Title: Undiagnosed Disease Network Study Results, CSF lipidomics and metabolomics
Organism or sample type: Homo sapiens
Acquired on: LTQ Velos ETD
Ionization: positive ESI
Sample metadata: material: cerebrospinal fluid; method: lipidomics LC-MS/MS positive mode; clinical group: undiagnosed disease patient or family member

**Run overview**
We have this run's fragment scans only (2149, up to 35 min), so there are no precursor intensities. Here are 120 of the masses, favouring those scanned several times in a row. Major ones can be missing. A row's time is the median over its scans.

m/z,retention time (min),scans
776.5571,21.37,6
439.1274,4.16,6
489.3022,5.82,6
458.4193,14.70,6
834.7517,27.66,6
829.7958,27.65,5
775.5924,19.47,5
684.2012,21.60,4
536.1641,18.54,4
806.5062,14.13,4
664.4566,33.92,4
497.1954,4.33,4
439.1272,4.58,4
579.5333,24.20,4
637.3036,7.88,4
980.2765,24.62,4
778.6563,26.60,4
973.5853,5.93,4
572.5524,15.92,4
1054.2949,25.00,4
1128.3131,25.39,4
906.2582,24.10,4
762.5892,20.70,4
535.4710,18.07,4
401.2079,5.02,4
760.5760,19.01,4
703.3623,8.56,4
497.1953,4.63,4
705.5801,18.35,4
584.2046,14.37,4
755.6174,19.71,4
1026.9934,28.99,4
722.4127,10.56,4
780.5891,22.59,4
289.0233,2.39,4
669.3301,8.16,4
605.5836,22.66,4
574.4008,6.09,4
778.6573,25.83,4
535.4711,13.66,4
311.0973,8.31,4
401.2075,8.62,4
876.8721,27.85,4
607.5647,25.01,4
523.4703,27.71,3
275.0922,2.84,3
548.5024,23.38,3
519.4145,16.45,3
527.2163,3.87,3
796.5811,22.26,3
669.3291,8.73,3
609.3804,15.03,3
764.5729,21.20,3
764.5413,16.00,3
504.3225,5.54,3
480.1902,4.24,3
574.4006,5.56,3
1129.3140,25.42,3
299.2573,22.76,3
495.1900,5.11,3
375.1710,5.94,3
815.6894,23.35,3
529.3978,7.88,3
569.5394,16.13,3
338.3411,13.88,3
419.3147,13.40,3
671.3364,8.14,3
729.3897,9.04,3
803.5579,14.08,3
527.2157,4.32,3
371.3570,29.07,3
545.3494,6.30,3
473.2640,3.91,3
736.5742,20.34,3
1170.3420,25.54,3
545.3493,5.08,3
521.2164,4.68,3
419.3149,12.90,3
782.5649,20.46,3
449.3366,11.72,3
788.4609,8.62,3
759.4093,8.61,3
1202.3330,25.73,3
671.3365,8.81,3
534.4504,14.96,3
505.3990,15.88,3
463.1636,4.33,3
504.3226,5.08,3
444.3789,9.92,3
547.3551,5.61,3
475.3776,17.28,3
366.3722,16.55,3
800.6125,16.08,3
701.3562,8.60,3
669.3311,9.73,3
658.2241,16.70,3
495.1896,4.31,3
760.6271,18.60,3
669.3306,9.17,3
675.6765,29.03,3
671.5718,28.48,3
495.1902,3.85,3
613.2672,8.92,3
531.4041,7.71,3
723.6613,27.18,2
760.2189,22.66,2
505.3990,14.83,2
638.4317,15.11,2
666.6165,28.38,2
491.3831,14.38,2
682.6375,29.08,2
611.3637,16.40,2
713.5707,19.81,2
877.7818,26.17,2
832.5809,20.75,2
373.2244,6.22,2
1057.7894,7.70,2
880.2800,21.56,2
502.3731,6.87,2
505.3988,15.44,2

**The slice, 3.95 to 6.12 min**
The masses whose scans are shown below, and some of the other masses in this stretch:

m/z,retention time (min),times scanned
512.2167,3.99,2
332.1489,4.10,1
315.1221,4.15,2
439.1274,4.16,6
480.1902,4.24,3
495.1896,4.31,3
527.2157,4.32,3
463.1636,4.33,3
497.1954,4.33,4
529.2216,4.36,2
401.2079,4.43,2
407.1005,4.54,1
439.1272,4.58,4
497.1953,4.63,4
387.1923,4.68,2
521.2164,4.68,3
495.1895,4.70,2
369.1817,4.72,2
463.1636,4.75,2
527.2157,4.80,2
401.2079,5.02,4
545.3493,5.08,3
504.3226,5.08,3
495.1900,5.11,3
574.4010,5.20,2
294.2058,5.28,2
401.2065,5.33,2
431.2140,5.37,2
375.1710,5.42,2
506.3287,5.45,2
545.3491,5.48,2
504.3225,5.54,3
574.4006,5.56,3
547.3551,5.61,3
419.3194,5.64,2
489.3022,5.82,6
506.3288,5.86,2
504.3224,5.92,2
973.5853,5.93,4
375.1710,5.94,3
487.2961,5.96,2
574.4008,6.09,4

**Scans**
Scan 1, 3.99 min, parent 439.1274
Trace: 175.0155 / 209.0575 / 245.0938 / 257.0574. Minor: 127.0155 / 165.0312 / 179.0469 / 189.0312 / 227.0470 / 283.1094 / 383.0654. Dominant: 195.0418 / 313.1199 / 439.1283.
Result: Candidate ion formulas, none certain: C23H25ClNaO5+, score 0.13. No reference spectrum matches.

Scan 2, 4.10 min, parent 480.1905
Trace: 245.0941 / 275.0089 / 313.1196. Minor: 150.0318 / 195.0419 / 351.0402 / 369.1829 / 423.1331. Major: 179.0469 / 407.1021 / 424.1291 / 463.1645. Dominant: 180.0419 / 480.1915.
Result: Mass differences fit NH3 to 463.1645, C4H8 to 424.1291. Candidate ion formulas, none certain: C29H26N3O4+, score 0.71; C24H31N3NaO4S+, score 0.13. If C29H26N3O4+: fragment formulas: 463.1645 C29H23N2O4+, 424.1291 C25H18N3O4+, 423.1331 C26H19N2O4+, 407.1021 C25H15N2O4+. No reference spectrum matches.

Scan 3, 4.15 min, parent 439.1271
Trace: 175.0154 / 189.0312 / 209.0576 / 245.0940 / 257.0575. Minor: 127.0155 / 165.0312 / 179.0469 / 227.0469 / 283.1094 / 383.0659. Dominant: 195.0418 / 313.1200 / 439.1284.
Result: Candidate ion formulas, none certain: C17H29O9P2+, score 0.57; C22H25NaO6P+, score 0.26. Top candidate: [M+H]+ of C17H28O9P2. If C17H29O9P2+: fragments: 383.0659 C13H21O9P2+, 313.1200 C15H22O5P+, 283.1094 C14H20O4P+, 227.0469 C10H12O4P+, 209.0576 C7H14O5P+, 195.0418 C6H12O5P+, 179.0469 C6H12O4P+, 165.0312 C5H10O4P+, 127.0155 C2H8O4P+. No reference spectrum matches.

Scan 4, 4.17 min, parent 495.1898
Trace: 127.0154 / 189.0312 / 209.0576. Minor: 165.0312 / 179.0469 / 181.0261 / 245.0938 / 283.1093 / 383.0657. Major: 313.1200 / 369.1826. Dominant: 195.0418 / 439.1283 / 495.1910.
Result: Mass differences fit C4H8 to 439.1283. Candidate ion formulas, none certain: C21H37O9P2+, score 0.78. Top candidate: [M+H]+ of C21H36O9P2. If C21H37O9P2+: assigned ions: 439.1283 C17H29O9P2+, 383.0657 C13H21O9P2+, 369.1826 C19H30O5P+, 313.1200 C15H22O5P+, 283.1093 C14H20O4P+, 245.0938 C11H18O4P+, 195.0418 C6H12O5P+, 181.0261 C5H10O5P+, 179.0469 C6H12O4P+, 165.0312 C5H10O4P+, 127.0154 C2H8O4P+. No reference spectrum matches.

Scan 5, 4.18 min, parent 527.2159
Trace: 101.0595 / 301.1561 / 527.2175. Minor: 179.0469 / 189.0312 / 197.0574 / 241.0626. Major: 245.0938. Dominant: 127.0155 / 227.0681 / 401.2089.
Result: Likely formula C22H40O10P2 ([M+H]+, ion C22H41O10P2+).
Assigned peaks: 527.2175 = precursor; 401.2089 = C20H34O6P+; 245.0938 = C11H18O4P+; 241.0626 = C11H14O4P+; 227.0681 = C7H16O6P+; 197.0574 = C6H14O5P+; 189.0312 = C7H10O4P+; 179.0469 = C6H12O4P+; 127.0155 = C2H8O4P+; 101.0595 = C5H9O2+
Candidates for C22H40O10P2 [M+H]+, with the chance of each: COP(=O)(OC)OCC(CO)(CO)COP(=O)(OC)Oc1ccc(C(C)(C)C)cc1C(C)(C)C (in silico), p=0.14; not listed, p=0.86

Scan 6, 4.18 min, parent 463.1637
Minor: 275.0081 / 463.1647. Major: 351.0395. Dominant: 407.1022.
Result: Mass differences fit C4H8 to 407.1022. Candidate ion formulas, none certain: C20H33O8P2+, score 0.43. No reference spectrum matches.

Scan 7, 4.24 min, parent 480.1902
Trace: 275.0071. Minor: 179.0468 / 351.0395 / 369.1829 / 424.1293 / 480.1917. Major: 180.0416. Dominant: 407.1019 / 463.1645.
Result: Mass differences fit NH3 to 463.1645, C4H8 to 424.1293. No confident formula. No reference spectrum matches.

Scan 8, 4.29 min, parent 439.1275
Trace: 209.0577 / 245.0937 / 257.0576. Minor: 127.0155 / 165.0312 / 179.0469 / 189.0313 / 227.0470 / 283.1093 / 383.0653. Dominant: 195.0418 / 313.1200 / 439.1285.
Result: Candidate ion formulas, none certain: C23H25ClNaO5+, score 0.13. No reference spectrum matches.

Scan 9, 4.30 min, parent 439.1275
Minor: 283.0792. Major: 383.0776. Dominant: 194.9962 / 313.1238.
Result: Candidate ion formulas, none certain: C18H23N4O7S+, score 0.39. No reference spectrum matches.

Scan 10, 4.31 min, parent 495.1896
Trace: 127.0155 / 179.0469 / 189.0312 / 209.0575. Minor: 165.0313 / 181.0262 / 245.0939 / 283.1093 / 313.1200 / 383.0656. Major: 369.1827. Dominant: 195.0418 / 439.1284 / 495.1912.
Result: Mass differences fit C4H8 to 439.1284. Candidate ion formulas, none certain: C21H37O9P2+, score 0.76. Top candidate: [M+H]+ of C21H36O9P2. If C21H37O9P2+: assigned ions: 439.1284 C17H29O9P2+, 383.0656 C13H21O9P2+, 369.1827 C19H30O5P+, 313.1200 C15H22O5P+, 283.1093 C14H20O4P+, 245.0939 C11H18O4P+, 195.0418 C6H12O5P+, 181.0262 C5H10O5P+, 179.0469 C6H12O4P+, 165.0313 C5H10O4P+, 127.0155 C2H8O4P+. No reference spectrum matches.

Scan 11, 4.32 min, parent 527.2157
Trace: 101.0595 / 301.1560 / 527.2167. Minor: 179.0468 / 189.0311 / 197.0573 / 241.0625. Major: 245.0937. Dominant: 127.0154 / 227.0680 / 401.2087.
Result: Likely formula C22H40O10P2 ([M+H]+, ion C22H41O10P2+).
Assigned peaks: 527.2167 = precursor; 401.2087 = C20H34O6P+; 245.0937 = C11H18O4P+; 241.0625 = C11H14O4P+; 227.0680 = C7H16O6P+; 197.0573 = C6H14O5P+; 189.0311 = C7H10O4P+; 179.0468 = C6H12O4P+; 127.0154 = C2H8O4P+
Candidates for C22H40O10P2 [M+H]+, with the chance of each: COP(=O)(OC)OCC(CO)(CO)COP(=O)(OC)Oc1ccc(C(C)(C)C)cc1C(C)(C)C (in silico), p=0.14; not listed, p=0.86

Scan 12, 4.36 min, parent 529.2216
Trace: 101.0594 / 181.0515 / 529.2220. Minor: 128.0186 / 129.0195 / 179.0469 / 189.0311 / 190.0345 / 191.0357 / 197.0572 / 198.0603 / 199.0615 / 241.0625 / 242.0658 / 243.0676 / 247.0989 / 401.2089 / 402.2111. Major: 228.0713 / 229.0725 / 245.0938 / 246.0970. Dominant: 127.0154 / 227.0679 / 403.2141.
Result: Tentative composition C22H41O10P2+. The selected precursor is its M+2 isotope peak.

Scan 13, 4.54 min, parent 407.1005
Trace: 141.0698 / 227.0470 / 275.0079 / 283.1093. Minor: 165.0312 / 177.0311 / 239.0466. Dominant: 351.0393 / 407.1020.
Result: Tentative composition C16H25O8P2+.
Assigned peaks: 407.1020 = precursor; 351.0393 = C12H17O8P2+ (C4H8 lost); 239.0466 = C11H12O4P+; 177.0311 = C6H10O4P+; 165.0312 = C5H10O4P+; 141.0698 = C11H9+
Candidates for C16H24O8P2 [M+H]+, with the chance of each: COP1(=O)OCC2(CO1)COP(=O)(Oc1ccc(C(C)(C)C)cc1)OC2 (in silico), p=0.14; not listed, p=0.86

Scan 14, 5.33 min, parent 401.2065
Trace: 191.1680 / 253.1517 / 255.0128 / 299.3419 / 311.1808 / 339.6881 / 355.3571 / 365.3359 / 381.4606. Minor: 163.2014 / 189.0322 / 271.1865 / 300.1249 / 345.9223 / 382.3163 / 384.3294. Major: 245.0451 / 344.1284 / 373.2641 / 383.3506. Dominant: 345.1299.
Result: Tentative composition C22H29N2O5+. Some main peaks are unassigned, so the spectrum may be mixed.

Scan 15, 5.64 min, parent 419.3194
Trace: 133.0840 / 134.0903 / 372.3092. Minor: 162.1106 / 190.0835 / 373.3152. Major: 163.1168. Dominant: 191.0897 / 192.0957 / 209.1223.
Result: Candidate ion formulas, none certain: C24H43N4S+, score 0.10. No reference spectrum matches.

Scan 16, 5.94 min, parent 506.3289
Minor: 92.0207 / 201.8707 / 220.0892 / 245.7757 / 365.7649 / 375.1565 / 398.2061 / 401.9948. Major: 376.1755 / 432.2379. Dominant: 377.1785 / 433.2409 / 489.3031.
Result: Tentative composition C29H47NO4P+. The selected precursor is its M+2 isotope peak.

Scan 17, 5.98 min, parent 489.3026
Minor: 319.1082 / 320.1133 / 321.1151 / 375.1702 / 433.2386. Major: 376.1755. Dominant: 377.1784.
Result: Tentative composition C29H44O4P+. The selected precursor is its M+2 isotope peak.

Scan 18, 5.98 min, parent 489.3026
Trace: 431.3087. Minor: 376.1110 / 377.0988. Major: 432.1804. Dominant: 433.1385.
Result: Tentative composition C29H44O4P+. The selected precursor is its M+2 isotope peak.

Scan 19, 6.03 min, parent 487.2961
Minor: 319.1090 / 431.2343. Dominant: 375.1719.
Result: Tentatively CC(C)(C)c1cc2c(c(C(C)(C)C)c1)OP(=O)(O)Oc1c(cc(C(C)(C)C)cc1C(C)(C)C)C2 (C29H43O4P, [M+H]+).
Assigned peaks: 431.2343 = C25H36O4P+ (C4H8 lost); 375.1719 = C21H28O4P+; 319.1090 = C17H20O4P+
Candidates for C29H43O4P [M+H]+, with the chance of each: CC(C)(C)c1cc2c(c(C(C)(C)C)c1)OP(=O)(O)Oc1c(cc(C(C)(C)C)cc1C(C)(C)C)C2, p=0.53; CC(C)(C)c1ccc2c(C(C)(C)C)c1Cc1c(C(C)(C)C)ccc(c1C(C)(C)C)OP(=O)(O)O2, p=0.04; COP1(=O)Oc2c(cc(C(C)(C)C)cc2C(C)(C)C)-c2cc(C(C)(C)C)cc(C(C)(C)C)c2O1, p=0.04; CC(C)(C)c1cc2c(c(C(C)(C)C)c1)Cc1c(cc(C(C)(C)C)cc1C(C)(C)C)OP(=O)(O)O2, p=0.04; not listed, p=0.35

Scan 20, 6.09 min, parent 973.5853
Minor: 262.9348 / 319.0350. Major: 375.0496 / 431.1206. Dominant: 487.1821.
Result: Tentative composition C58H87O8P2+. A better scan would help confirm this.

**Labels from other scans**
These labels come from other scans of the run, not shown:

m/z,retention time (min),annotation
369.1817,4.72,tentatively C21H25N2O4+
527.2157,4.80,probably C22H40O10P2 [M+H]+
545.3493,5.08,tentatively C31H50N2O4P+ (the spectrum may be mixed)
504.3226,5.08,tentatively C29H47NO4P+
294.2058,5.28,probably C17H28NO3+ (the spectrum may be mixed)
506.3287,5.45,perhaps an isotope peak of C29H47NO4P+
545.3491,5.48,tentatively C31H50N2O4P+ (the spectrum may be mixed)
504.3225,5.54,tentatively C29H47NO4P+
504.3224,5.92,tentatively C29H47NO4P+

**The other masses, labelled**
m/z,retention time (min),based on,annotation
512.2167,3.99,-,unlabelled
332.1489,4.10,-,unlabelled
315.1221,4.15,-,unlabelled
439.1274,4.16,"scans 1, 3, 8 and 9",unlabelled
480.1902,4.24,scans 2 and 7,unlabelled
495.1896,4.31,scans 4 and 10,unlabelled
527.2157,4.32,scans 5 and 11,probably C22H40O10P2 [M+H]+
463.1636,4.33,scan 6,unlabelled
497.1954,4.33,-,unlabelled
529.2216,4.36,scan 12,perhaps an isotope peak of C22H41O10P2+
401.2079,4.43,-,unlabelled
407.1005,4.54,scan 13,tentatively C16H25O8P2+
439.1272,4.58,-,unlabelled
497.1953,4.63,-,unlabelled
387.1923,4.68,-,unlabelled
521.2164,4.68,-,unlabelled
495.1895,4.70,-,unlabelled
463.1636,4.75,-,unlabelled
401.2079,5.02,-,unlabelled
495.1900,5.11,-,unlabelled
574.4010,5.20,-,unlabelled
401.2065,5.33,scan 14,tentatively C22H29N2O5+ (the spectrum may be mixed)
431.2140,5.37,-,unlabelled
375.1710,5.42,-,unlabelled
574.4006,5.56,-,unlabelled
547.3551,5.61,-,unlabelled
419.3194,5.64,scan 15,unlabelled
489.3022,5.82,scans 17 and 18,perhaps an isotope peak of C29H44O4P+
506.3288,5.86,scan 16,perhaps an isotope peak of C29H47NO4P+
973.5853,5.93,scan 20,tentatively C58H87O8P2+
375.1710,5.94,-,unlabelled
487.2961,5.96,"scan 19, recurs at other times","tentatively CC(C)(C)c1cc2c(c(C(C)(C)C)c1)OP(=O)(O)Oc1c(cc(C(C)(C)C)cc1C(C)(C)C)C2, C29H43O4P [M+H]+, usually a lab contaminant (perhaps background, or a peak's tail)"
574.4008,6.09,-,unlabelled